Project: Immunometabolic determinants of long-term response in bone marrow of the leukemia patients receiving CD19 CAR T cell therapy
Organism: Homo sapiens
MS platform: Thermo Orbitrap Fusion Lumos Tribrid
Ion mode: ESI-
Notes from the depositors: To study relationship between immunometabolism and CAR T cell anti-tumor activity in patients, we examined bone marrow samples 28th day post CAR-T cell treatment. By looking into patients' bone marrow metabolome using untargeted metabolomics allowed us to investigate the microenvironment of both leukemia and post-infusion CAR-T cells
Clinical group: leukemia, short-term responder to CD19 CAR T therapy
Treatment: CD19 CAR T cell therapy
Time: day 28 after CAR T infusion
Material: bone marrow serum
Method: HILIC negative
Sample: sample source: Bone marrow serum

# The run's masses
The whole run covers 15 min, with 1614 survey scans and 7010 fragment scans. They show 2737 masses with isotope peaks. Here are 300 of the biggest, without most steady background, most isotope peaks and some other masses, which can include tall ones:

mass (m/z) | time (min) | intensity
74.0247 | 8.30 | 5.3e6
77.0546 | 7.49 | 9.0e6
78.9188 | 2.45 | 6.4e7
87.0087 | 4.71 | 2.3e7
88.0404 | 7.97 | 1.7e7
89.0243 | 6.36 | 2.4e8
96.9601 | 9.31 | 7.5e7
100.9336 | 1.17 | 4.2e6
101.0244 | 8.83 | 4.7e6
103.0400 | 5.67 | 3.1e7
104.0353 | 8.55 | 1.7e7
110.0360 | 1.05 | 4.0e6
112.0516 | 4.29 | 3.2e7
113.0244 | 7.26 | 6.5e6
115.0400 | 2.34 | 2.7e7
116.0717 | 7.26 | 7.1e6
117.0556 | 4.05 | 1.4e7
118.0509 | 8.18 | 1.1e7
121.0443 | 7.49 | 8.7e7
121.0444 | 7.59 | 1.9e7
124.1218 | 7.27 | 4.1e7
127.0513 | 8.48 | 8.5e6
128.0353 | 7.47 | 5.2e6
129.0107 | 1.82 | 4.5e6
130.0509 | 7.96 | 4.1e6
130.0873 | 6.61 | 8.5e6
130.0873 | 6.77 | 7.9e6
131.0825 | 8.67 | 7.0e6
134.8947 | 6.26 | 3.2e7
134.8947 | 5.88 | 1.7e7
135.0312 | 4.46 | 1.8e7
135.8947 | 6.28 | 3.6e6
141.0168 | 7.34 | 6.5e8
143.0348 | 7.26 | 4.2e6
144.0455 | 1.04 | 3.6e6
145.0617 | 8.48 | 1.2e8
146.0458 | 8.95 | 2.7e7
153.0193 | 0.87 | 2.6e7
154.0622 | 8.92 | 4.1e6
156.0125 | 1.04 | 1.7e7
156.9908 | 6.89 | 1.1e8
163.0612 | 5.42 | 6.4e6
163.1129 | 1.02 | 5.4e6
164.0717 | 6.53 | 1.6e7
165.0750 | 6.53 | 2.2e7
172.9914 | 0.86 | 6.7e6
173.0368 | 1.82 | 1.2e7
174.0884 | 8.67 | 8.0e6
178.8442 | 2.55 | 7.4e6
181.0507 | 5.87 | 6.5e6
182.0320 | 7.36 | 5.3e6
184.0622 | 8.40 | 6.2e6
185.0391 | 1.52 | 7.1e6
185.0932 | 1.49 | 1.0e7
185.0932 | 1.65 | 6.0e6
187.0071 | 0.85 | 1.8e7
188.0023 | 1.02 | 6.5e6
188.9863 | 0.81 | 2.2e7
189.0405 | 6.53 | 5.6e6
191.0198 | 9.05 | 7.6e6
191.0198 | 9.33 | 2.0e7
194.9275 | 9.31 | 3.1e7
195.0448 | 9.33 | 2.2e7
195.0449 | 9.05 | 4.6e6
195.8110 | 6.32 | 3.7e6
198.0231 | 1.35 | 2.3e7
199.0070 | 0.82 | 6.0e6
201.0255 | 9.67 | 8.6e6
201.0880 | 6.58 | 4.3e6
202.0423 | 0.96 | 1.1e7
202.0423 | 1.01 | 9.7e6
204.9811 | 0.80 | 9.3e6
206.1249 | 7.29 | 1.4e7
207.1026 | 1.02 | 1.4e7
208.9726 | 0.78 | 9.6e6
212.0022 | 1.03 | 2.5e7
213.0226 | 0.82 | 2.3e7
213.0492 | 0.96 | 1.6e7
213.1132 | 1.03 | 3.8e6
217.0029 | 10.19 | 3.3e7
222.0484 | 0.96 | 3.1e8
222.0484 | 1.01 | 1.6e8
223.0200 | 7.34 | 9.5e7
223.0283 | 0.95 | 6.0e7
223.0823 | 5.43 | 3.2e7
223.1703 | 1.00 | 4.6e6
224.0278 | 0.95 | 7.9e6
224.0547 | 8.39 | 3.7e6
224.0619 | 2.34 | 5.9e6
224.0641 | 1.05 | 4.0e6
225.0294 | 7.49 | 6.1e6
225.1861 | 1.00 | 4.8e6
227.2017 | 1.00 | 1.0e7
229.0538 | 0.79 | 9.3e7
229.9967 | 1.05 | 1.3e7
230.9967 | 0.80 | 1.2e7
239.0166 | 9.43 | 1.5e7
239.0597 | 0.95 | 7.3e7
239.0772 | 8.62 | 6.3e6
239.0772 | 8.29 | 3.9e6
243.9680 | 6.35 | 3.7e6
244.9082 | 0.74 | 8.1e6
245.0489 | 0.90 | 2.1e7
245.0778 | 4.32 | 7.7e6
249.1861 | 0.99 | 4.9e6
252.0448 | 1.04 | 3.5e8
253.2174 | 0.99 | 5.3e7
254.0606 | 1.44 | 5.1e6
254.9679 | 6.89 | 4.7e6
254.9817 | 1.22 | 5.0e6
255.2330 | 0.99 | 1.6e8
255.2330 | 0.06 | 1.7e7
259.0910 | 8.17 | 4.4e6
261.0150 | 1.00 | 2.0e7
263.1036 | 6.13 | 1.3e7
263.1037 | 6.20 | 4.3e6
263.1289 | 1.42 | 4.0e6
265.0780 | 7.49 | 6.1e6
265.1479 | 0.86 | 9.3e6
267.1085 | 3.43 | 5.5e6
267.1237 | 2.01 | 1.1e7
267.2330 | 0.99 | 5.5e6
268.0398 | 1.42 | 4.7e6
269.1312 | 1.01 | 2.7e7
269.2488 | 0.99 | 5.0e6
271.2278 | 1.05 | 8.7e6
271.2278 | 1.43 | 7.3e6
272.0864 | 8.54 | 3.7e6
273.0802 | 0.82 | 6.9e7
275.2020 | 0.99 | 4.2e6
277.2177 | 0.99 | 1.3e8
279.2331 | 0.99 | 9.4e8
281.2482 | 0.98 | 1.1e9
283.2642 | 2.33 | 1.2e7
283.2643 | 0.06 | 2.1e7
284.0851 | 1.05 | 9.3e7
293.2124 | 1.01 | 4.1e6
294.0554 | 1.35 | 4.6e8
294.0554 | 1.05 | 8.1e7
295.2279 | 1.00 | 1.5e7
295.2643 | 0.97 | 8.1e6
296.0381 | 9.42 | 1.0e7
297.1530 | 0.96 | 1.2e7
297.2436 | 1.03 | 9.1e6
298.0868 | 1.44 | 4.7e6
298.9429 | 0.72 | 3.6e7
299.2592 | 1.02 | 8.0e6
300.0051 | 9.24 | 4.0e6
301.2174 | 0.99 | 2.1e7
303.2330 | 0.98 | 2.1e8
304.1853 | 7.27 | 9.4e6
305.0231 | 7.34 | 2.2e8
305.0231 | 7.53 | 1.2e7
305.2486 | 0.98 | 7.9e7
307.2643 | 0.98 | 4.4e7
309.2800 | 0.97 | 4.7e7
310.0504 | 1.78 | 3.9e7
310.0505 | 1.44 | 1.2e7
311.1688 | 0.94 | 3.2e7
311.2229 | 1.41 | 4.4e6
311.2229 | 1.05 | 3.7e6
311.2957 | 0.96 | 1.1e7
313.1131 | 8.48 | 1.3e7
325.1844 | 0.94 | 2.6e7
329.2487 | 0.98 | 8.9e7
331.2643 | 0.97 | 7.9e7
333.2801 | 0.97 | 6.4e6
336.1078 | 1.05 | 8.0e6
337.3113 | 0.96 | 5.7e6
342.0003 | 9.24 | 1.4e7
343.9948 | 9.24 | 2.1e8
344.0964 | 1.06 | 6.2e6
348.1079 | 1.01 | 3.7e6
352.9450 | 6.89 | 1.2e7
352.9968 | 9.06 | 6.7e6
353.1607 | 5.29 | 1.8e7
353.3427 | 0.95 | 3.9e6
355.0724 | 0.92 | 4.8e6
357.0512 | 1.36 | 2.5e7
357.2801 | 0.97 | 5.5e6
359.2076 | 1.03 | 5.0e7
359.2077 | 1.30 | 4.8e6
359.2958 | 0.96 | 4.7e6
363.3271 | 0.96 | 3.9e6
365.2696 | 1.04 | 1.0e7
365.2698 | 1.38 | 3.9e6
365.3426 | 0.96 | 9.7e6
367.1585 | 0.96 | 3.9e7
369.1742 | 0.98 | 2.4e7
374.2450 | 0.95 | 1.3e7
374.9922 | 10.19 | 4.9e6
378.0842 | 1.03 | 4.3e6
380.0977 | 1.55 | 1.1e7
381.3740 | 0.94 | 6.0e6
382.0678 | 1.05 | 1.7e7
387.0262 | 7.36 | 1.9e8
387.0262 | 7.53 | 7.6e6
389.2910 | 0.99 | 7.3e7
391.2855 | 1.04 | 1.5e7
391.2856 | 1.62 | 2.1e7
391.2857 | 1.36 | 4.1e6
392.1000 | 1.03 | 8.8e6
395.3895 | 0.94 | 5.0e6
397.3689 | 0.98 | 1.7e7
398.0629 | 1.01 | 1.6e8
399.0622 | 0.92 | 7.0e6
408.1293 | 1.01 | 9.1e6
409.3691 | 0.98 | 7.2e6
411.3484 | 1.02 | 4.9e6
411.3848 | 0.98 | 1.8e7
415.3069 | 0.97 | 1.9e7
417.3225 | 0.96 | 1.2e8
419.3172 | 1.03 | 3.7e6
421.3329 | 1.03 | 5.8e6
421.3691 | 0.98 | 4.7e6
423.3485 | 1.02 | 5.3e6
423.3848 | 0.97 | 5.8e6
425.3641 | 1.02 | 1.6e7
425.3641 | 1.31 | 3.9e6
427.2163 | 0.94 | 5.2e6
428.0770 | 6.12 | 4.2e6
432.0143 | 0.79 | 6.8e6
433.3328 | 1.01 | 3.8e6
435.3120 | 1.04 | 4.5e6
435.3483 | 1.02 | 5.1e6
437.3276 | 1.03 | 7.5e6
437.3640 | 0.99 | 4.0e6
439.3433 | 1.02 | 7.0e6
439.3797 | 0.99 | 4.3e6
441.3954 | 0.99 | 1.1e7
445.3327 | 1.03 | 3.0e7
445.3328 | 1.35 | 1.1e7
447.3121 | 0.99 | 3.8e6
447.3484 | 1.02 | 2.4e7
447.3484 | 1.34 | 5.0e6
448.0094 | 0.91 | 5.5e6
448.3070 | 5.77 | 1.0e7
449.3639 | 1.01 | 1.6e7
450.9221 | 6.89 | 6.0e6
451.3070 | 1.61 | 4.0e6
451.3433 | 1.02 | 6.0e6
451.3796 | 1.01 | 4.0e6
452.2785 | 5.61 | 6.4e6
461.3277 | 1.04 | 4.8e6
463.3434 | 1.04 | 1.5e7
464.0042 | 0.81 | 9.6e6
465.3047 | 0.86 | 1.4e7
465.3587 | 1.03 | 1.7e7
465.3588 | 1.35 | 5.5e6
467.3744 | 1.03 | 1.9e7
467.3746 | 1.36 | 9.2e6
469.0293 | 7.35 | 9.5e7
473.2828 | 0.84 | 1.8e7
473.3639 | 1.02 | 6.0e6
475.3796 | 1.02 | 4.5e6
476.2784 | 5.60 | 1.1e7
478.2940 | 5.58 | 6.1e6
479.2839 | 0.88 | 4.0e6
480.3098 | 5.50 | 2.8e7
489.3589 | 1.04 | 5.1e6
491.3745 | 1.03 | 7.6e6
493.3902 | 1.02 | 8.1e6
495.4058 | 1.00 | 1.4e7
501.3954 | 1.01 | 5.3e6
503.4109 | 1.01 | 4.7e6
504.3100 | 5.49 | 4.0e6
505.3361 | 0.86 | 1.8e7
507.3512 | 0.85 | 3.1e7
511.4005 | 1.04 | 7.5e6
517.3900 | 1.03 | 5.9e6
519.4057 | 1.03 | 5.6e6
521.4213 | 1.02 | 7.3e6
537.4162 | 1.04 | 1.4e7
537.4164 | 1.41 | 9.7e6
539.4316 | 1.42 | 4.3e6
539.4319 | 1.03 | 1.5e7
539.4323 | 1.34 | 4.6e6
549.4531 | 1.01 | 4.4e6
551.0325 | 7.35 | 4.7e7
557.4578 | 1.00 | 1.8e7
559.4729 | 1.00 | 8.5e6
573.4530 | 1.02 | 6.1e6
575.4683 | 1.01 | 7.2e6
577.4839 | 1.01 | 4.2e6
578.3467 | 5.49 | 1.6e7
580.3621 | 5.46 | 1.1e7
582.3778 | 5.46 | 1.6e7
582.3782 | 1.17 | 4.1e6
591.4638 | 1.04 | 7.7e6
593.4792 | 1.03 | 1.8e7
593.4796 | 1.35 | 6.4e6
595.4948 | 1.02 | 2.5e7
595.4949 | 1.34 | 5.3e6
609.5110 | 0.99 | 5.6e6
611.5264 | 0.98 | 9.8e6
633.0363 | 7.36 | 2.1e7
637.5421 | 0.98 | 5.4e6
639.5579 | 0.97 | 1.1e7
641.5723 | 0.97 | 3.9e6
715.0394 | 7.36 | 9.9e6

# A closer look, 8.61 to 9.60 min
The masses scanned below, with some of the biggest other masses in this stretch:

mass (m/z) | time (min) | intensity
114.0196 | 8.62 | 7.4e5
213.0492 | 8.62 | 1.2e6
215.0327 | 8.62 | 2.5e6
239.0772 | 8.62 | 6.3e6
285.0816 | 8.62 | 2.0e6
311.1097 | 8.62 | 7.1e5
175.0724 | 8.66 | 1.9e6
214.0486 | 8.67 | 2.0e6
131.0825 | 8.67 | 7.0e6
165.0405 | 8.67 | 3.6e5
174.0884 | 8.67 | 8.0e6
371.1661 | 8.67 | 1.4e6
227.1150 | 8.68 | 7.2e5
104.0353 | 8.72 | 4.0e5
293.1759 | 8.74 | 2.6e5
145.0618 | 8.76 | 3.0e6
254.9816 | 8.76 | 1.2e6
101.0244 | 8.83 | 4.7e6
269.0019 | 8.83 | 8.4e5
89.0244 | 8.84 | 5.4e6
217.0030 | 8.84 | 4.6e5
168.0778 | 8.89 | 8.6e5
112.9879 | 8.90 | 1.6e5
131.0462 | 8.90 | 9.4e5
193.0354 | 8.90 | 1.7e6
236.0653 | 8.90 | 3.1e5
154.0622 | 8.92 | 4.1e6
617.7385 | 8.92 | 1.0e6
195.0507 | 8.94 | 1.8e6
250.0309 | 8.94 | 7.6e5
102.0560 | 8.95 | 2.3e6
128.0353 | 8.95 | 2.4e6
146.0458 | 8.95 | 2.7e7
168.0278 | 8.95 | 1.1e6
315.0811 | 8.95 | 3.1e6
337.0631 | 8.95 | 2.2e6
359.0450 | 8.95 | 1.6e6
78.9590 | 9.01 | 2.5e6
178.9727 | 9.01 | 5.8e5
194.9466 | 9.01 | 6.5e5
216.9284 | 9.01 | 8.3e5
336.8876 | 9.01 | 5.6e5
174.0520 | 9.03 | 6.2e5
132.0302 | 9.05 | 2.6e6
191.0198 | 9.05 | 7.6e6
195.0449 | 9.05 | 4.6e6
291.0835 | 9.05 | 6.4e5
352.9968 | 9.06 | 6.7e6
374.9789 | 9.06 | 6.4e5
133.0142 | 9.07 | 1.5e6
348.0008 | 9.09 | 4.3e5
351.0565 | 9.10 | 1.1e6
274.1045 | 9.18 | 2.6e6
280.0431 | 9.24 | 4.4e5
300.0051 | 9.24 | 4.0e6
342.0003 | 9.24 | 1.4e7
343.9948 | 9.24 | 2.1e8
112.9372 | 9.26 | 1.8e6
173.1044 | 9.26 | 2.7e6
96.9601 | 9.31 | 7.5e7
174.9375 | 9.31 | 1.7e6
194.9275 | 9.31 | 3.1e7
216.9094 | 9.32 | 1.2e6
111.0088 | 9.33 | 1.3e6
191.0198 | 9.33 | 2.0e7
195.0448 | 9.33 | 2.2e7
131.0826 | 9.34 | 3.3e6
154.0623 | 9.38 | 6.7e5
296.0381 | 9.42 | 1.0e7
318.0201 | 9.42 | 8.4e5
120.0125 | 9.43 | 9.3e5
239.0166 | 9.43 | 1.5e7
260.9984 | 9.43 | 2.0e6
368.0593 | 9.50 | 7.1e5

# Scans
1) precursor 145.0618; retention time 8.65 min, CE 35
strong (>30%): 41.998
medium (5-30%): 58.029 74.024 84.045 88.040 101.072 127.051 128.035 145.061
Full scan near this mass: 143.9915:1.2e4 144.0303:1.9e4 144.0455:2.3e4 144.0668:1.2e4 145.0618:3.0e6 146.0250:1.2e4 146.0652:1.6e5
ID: C5H10N2O3, seen as [M-H]-. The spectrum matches Glutamine, N=C(O)CCC(N)C(=O)O (MSI level 2).
Peak assignments: 145.061 precursor; 128.035 C5H6NO3-; 127.051 C5H7N2O2-; 101.072 C4H9N2O-; 84.045 C4H6NO-; 74.024 C2H4NO2- glycinate; 58.029 C2H4NO-; 41.998 CNO-

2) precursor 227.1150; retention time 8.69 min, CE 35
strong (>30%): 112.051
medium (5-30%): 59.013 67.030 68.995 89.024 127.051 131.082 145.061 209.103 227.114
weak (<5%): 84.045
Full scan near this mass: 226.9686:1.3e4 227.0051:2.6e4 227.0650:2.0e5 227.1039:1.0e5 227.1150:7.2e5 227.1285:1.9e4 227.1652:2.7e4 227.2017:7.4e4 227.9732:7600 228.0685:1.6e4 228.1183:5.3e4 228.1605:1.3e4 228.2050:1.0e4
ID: Tentatively CC1NC(=NCCCC(N)C(=O)O)N=C1O or a related isomer (C9H16N4O3, [M-H]-). Estimated probability 0.61. Class: Carboxylic acids and derivatives.
Peak assignments: 227.114 precursor; 209.103 C9H13N4O2-; 145.061 C5H9N2O3-; 131.082 C5H11N2O2-; 127.051 C5H7N2O2-; 112.051 C4H6N3O-; 89.024 C3H5O3-; 84.045 C4H6NO-; 67.030 C3H3N2-; 59.013 C2H3O2-
Possible structures for C9H16N4O3 [M-H]- (probability): CC1NC(=NCCCC(N)C(=O)O)N=C1O (0.33); other (0.67)

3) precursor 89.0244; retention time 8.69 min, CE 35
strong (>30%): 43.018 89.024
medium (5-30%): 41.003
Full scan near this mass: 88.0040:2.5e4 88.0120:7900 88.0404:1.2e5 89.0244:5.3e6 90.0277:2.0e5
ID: Composition C3H5O3-; not identified further. Estimated probability 1.00.
Peak assignments: 89.024 precursor; 43.018 C2H3O-; 41.003 C2HO-

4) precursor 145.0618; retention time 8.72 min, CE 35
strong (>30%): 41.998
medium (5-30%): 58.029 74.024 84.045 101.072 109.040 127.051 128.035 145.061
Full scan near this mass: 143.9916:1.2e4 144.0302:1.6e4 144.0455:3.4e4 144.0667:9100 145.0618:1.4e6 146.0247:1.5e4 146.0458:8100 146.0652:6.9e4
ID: C5H10N2O3, seen as [M-H]-. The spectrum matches Glutamine, N=C(O)CCC(N)C(=O)O (MSI level 2). (Organic acids and derivatives > Carboxylic acids and derivatives).
Peak assignments: 145.061 precursor; 128.035 C5H6NO3-; 127.051 C5H7N2O2-; 109.040 C5H5N2O-; 101.072 C4H9N2O-; 84.045 C4H6NO-; 74.024 C2H4NO2- glycinate; 58.029 C2H4NO-; 41.998 CNO-

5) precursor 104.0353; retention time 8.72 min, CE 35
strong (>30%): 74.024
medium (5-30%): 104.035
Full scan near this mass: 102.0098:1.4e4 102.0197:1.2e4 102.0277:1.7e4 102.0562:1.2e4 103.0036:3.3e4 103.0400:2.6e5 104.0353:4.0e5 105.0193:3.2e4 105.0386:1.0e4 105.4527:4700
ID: Composition C3H6NO3-; not identified further. Estimated probability 1.00.
Peak assignments: 104.035 precursor; 74.024 C2H4NO2-

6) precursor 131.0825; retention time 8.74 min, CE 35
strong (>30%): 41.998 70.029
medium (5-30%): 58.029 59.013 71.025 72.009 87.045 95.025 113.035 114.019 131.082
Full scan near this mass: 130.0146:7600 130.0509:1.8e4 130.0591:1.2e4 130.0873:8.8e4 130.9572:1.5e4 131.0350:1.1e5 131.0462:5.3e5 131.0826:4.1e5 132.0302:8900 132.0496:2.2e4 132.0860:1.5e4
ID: Composition C5H11N2O2-; not identified further. May be an in-source fragment. Estimated probability 0.99.
Peak assignments: 131.082 precursor; 87.045 C4H7O2-; 72.009 C2H2NO2-; 71.025 C2H3N2O-; 70.029 C3H4NO-; 59.013 C2H3O2-; 58.029 C2H4NO-; 41.998 CNO-

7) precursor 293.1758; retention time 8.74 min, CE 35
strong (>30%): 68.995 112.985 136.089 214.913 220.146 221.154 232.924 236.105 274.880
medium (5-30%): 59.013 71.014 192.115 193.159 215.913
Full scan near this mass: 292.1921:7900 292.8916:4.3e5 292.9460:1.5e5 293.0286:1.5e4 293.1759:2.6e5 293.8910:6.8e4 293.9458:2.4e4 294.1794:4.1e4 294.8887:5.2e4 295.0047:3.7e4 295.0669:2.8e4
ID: Ion C17H25O4-, likely [M-H]- of C17H26O4; structure open. Some main peaks are unassigned, so the spectrum may be mixed. The spectrum may be mixed.

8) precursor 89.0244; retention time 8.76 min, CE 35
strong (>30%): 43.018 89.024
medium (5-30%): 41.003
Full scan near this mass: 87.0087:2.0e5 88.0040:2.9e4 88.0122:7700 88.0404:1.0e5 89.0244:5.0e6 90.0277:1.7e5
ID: Composition C3H5O3-; not identified further. Estimated probability 1.00.
Peak assignments: 89.024 precursor; 43.018 C2H3O-; 41.003 C2HO-

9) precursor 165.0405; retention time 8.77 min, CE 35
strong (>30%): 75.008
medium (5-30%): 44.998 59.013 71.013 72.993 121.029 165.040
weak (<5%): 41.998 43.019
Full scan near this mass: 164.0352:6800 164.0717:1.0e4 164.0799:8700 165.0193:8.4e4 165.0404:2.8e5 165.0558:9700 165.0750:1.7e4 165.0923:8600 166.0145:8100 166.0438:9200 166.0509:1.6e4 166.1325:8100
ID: Composition C5H9O6-; not identified further. Estimated probability 1.00. Class: Organooxygen compounds.
Peak assignments: 165.040 precursor; 75.008 C2H3O3-; 72.993 C2HO3-; 71.013 C3H3O2-; 59.013 C2H3O2-; 44.998 CHO2-; 43.019 C2H3O-

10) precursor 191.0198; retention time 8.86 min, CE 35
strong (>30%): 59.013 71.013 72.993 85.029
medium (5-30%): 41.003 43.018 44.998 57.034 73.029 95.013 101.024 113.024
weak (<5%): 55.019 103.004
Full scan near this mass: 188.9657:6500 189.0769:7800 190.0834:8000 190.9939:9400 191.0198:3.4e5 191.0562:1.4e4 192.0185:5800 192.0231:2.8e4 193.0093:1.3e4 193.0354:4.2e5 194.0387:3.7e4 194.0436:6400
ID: Ion C6H7O7-, likely [M-H]- of C6H8O7; structure open. Estimated probability 0.98.
Peak assignments: 113.024 C5H5O3-; 103.004 C3H3O4-; 101.024 C4H5O3-; 95.013 C5H3O2-; 85.029 C4H5O2-; 73.029 C3H5O2-; 72.993 C2HO3-; 71.013 C3H3O2-; 59.013 C2H3O2-; 57.034 C3H5O-; 55.019 C3H3O-; 44.998 CHO2-; 43.018 C2H3O-; 41.003 C2HO-
Possible structures for C6H8O7 [M-H]- (probability): O=C(O)C(=O)C(=O)C(O)C(O)CO (0.09); Glucaro-1,4-lactone, O=C1OC(C(O)C(=O)O)C(O)C1O (0.05); other (0.86)

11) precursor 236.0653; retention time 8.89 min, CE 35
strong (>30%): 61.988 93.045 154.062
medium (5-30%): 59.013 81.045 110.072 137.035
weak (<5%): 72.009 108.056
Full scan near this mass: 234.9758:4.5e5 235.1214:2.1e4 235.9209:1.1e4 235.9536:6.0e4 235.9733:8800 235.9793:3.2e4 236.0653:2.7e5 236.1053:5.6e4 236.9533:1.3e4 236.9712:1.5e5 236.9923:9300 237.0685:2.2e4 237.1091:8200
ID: Composition C8H11N3NaO4-; not identified further. Estimated probability 0.96. Class: Carboxylic acids and derivatives. Another ion of the same compound would help confirm this.
Peak assignments: 154.062 C6H8N3O2-; 137.035 C6H5N2O2-; 110.072 C5H8N3-; 108.056 C5H6N3-; 93.045 C5H5N2-; 81.045 C4H5N2-; 72.009 C2H2NO2-; 59.013 C2H3O2-

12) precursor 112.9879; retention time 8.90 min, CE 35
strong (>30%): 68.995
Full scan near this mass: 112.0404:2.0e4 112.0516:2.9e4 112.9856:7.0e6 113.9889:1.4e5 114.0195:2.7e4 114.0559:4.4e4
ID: Ion C4HO4-, likely [M-H]- of C4H2O4; structure open.

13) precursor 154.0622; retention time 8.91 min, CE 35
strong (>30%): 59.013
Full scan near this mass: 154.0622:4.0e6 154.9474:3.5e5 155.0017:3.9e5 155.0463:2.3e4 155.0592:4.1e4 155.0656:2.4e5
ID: Composition C6H8N3O2-; not identified further. Estimated probability 1.00.
Peak assignments: 59.013 C2H3O2-

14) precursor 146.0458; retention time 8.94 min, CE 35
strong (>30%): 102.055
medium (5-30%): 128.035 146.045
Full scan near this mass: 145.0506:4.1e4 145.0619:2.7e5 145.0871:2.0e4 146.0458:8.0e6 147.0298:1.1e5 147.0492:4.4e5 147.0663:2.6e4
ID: Composition C5H8NO4-; not identified further. Estimated probability 1.00. Class: Carboxylic acids and derivatives.
Peak assignments: 146.045 precursor; 128.035 C5H6NO3-; 102.055 C4H8NO2-

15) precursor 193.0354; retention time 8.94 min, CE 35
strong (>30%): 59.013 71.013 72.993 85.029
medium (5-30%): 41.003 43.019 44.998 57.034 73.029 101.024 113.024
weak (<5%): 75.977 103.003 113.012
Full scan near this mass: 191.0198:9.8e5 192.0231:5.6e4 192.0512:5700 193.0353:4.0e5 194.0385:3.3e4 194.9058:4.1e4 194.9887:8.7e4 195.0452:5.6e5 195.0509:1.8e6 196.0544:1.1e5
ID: Composition C6H9O7-; not identified further. Estimated probability 1.00. Class: Organooxygen compounds.
Peak assignments: 113.024 C5H5O3-; 103.003 C3H3O4-; 101.024 C4H5O3-; 85.029 C4H5O2-; 73.029 C3H5O2-; 72.993 C2HO3-; 71.013 C3H3O2-; 59.013 C2H3O2-; 57.034 C3H5O-; 44.998 CHO2-; 43.019 C2H3O-; 41.003 C2HO-

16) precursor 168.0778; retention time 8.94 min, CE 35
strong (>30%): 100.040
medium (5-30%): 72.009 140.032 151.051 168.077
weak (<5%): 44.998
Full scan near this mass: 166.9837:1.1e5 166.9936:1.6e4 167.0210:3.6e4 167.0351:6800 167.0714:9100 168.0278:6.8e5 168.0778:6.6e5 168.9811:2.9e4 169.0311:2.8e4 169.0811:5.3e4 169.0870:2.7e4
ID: Ion C7H10N3O2-, likely [M-H]- of C7H11N3O2; structure open. Estimated probability 0.99.
Peak assignments: 168.077 precursor; 151.051 C7H7N2O2-; 100.040 C4H6NO2-; 72.009 C2H2NO2-; 44.998 CHO2-
Possible structures for C7H11N3O2 [M-H]- (probability): 2-amino-4-imidazol-1-ylbutanoic acid, NC(CCn1ccnc1)C(=O)O (0.15); 2-amino-4-pyrazol-1-ylbutanoic acid, NC(CCn1cccn1)C(=O)O (0.03); other (0.82)

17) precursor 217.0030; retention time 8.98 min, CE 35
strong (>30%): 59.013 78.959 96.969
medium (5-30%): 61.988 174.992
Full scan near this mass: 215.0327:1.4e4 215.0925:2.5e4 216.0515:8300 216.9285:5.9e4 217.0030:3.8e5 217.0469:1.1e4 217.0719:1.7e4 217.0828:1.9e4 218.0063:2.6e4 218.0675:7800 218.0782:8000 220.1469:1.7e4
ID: Fragments with one fitting formula: 59.013 C2H3O2-. Tentative formulas, best first: C4H11O6P2-, score 0.32.

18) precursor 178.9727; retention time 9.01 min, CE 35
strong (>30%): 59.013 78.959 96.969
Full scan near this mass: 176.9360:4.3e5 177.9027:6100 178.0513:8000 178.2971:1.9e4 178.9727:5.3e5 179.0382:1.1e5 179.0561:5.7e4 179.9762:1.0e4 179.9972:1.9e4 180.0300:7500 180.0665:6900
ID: Reads as salt cluster ion (C2H5O6PNa-). Estimated probability 0.96.

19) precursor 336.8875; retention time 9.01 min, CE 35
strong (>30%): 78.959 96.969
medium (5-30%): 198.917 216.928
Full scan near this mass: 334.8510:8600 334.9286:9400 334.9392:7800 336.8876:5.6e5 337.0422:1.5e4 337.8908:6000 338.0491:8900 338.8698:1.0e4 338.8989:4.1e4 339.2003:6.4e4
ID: Likely inorganic or metal-containing ion. Estimated probability 0.80.

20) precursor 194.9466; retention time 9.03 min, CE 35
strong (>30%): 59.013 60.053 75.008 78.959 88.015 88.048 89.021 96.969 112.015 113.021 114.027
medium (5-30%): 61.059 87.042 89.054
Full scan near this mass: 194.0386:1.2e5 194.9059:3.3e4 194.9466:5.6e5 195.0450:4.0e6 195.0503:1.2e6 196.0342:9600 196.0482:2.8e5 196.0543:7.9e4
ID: Possibly a dimer of the ion at 96.969. Neutral losses: H3PO4 to 96.969. The spectrum may be mixed.

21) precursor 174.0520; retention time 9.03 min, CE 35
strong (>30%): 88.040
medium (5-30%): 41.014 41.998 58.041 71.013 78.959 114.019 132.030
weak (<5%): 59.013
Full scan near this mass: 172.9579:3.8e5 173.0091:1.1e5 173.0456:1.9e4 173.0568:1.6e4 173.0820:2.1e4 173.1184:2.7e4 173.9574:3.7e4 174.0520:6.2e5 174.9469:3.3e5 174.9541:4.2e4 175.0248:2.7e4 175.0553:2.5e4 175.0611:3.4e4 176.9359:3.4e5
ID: Ion C5H8N3O4-, likely [M-H]- of C5H9N3O4; structure open. Estimated probability 1.00. Class: Carboxylic acids and derivatives.
Peak assignments: 132.030 C4H6NO4-; 114.019 C4H4NO3-; 88.040 C3H6NO2-; 71.013 C3H3O2-; 59.013 C2H3O2-; 41.998 CNO-
Possible structures for C5H9N3O4 [M-H]- (probability): Guanidinosuccinate, N=C(N)NC(CC(=O)O)C(=O)O (0.25); other (0.75)

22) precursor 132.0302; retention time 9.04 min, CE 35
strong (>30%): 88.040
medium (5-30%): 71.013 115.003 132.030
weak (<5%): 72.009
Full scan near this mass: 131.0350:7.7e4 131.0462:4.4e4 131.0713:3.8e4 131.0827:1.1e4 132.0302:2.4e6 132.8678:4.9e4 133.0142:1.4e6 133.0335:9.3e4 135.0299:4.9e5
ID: Composition C4H6NO4-; not identified further. Estimated probability 1.00. Class: Carboxylic acids and derivatives.
Peak assignments: 132.030 precursor; 115.003 C4H3O4-; 88.040 C3H6NO2-; 72.009 C2H2NO2-; 71.013 C3H3O2-

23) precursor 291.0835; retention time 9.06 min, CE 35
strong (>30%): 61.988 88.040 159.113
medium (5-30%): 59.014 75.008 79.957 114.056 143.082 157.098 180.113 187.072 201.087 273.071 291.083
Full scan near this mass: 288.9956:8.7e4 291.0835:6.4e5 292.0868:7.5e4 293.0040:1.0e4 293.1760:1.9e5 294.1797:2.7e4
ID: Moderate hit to EDTA, O=C(O)CN(CCN(CC(=O)O)CC(=O)O)CC(=O)O; C10H16N2O8 as [M-H]-. The formula is firmer than the structure. Class: Carboxylic acids and derivatives.
Peak assignments: 291.083 precursor; 273.071 C10H13N2O7-; 201.087 C8H13N2O4-; 187.072 C7H11N2O4-; 159.113 C7H15N2O2-; 157.098 C7H13N2O2-; 143.082 C6H11N2O2-; 114.056 C5H8NO2-; 88.040 C3H6NO2-; 75.008 C2H3O3-; 59.014 C2H3O2-

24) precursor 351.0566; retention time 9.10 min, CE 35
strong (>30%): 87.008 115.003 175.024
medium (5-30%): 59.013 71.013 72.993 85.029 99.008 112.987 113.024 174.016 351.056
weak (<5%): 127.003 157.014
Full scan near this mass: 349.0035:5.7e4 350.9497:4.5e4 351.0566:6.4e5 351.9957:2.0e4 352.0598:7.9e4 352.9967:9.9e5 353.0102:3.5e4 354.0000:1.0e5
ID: Composition C12H15O12-; not identified further. Estimated probability 1.00. Class: Dihydrofurans.
Peak assignments: 351.056 precursor; 175.024 C6H7O6-; 157.014 C6H5O5-; 127.003 C5H3O4-; 115.003 C4H3O4-; 113.024 C5H5O3-; 112.987 C4HO4-; 99.008 C4H3O3-; 87.008 C3H3O3-; 85.029 C4H5O2-; 72.993 C2HO3-; 71.013 C3H3O2-; 59.013 C2H3O2-

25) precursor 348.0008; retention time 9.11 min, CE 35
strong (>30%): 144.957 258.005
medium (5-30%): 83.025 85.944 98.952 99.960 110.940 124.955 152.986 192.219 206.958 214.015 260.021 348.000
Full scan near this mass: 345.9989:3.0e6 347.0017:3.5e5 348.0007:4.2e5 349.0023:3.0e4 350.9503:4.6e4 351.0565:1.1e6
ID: Likely inorganic or metal-containing ion. Estimated probability 0.65.

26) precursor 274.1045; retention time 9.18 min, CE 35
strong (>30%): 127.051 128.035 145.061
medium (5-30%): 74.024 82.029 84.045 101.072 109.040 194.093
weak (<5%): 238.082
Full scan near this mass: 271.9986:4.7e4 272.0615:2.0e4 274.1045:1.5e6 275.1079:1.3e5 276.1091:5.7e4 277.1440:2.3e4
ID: Composition C10H16N3O6-; not identified further. Estimated probability 1.00. Class: Carboxylic acids and derivatives.
Peak assignments: 238.082 C10H12N3O4-; 194.093 C9H12N3O2-; 145.061 C5H9N2O3-; 128.035 C5H6NO3-; 127.051 C5H7N2O2-; 109.040 C5H5N2O-; 101.072 C4H9N2O-; 84.045 C4H6NO-; 82.029 C4H4NO-; 74.024 C2H4NO2-

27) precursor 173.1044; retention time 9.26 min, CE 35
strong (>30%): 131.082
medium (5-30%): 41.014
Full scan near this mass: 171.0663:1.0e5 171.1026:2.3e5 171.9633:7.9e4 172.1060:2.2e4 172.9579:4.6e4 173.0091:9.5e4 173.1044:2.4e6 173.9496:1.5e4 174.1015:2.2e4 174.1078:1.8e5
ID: Composition C6H13N4O2-; not identified further. Estimated probability 1.00. Class: Carboxylic acids and derivatives.
Peak assignments: 131.082 C5H11N2O2-

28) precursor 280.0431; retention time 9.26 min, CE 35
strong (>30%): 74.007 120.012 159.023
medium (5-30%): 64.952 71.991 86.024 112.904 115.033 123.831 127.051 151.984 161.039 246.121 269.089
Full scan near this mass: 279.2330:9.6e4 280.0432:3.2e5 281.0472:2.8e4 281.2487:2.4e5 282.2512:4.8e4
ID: Composition C8H14N3O4S2-; not identified further. Estimated probability 1.00. Class: Carboxylic acids and derivatives.
Peak assignments: 161.039 C5H9N2O2S-; 159.023 C5H7N2O2S-; 151.984 C3H6NO2S2-; 127.051 C5H7N2O2-; 120.012 C3H6NO2S-; 115.033 C4H7N2S-; 86.024 C3H4NO2-; 74.007 C2H4NS-; 71.991 C2H2NS-; 64.952 HS2-

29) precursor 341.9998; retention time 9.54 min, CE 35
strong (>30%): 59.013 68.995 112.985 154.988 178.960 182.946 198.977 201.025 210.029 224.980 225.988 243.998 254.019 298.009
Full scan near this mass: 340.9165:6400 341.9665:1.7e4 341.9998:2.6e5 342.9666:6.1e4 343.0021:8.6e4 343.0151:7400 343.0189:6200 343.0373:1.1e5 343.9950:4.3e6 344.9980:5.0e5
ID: Neutral losses: CO2 to 298.009. Fragments with one fitting formula: 59.013 C2H3O2-.

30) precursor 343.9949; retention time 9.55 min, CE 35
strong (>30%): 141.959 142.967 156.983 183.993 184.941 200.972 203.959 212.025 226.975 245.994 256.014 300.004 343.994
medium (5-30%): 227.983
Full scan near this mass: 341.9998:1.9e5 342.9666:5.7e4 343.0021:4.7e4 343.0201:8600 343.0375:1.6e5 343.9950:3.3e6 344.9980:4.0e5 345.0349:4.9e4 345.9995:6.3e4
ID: Likely inorganic or metal-containing ion. Estimated probability 0.80.

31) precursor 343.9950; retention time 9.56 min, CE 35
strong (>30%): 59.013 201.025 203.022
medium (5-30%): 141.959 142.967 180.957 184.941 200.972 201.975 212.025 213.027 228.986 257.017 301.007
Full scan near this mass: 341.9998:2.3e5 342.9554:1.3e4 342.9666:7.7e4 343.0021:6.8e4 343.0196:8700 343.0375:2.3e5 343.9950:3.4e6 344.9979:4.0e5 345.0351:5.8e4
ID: Likely inorganic or metal-containing ion. This scan alone may not settle the call. Estimated probability 0.78.

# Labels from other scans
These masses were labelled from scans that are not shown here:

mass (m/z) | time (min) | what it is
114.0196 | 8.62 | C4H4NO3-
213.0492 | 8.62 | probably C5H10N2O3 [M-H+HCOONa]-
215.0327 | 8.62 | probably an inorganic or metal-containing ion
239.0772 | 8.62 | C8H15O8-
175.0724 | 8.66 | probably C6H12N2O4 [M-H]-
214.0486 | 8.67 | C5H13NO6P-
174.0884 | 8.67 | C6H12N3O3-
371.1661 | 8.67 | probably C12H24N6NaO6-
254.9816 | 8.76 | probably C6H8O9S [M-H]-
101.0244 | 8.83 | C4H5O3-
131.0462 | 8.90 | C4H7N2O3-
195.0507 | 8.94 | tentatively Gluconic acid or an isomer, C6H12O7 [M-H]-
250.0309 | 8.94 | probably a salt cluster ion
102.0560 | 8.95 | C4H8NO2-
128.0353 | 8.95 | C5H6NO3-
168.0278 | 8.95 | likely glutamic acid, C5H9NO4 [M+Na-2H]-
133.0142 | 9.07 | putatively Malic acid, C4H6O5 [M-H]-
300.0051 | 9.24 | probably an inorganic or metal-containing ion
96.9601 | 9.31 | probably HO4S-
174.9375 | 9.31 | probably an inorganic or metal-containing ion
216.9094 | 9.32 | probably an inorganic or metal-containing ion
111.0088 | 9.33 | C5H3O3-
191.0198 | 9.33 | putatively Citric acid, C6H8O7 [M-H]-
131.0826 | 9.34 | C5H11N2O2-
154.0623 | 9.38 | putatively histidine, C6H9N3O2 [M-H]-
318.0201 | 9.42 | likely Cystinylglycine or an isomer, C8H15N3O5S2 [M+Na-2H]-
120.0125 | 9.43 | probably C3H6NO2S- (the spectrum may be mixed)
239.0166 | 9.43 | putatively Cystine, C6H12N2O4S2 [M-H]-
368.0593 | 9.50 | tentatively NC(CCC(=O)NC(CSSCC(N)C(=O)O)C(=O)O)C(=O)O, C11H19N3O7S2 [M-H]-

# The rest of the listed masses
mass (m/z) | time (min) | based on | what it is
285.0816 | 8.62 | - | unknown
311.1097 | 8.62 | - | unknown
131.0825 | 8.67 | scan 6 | C5H11N2O2-
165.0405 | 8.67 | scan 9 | C5H9O6-
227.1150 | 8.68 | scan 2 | tentatively CC1NC(=NCCCC(N)C(=O)O)N=C1O or an isomer, C9H16N4O3 [M-H]-
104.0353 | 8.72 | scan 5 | C3H6NO3-
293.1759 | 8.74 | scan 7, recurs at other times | probably C17H26O4 [M-H]- (the spectrum may be mixed) (perhaps background, or a peak's tail)
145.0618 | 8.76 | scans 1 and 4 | putatively Glutamine, C5H10N2O3 [M-H]-
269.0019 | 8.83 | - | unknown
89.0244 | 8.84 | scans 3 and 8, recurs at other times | C3H5O3- (perhaps background, or a peak's tail)
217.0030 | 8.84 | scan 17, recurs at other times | unknown (perhaps background, or a peak's tail)
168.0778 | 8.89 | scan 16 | probably C7H11N3O2 [M-H]-
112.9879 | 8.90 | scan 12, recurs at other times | probably C4H2O4 [M-H]- (perhaps background, or a peak's tail)
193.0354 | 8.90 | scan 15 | C6H9O7-
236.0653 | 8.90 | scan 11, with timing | probably [M-H+HCOONa]- of the molecule that gives 168.0778 (C7H11N3O2)
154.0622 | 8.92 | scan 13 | C6H8N3O2-
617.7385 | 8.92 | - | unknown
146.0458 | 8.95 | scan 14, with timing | probably [M-H]- of the molecule that gives 168.0278 (likely glutamic acid)
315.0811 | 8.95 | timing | probably [2M+Na-2H]- of the molecule that gives 168.0278 (likely glutamic acid)
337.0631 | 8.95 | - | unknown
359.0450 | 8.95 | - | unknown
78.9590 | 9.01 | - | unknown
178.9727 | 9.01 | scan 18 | probably a salt cluster ion
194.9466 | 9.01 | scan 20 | unknown
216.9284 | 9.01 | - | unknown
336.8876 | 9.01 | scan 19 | probably an inorganic or metal-containing ion
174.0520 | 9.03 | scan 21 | probably C5H9N3O4 [M-H]-
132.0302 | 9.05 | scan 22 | C4H6NO4-
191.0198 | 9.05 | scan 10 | probably C6H8O7 [M-H]-
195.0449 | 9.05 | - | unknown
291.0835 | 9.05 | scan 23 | tentatively EDTA or an isomer, C10H16N2O8 [M-H]-, usually a lab contaminant
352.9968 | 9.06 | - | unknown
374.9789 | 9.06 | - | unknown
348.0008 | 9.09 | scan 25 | probably an inorganic or metal-containing ion
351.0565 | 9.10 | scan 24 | C12H15O12-
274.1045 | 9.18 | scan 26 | C10H16N3O6-
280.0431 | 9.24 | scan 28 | C8H14N3O4S2-
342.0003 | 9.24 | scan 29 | unknown
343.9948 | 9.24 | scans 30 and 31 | probably an inorganic or metal-containing ion
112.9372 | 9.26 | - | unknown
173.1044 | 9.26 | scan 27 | C6H13N4O2-
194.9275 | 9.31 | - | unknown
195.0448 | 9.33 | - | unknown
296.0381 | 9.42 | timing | probably [M-H]- of the molecule that gives 318.0201 (likely Cystinylglycine or an isomer)
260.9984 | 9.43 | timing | probably [M+Na-2H]- of the molecule that gives 239.0166 (putatively Cystine)

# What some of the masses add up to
- At 8.89 min, 2 masses probably come from one molecule, C7H11N3O2: 168.0778 [M-H]- and 236.0653 [M-H+HCOONa]-.
- At 8.95 min, 3 masses probably come from one molecule, likely glutamic acid (C5H9NO4): 168.0278 [M+Na-2H]-, 146.0458 [M-H]- and 315.0811 [2M+Na-2H]-.
- At 9.42 min, 2 masses probably come from one molecule, likely Cystinylglycine or an isomer (C8H15N3O5S2): 318.0201 [M+Na-2H]- and 296.0381 [M-H]-.
- At 9.43 min, 2 masses probably come from one molecule, putatively Cystine (C6H12N2O4S2): 239.0166 [M-H]- and 260.9984 [M+Na-2H]-.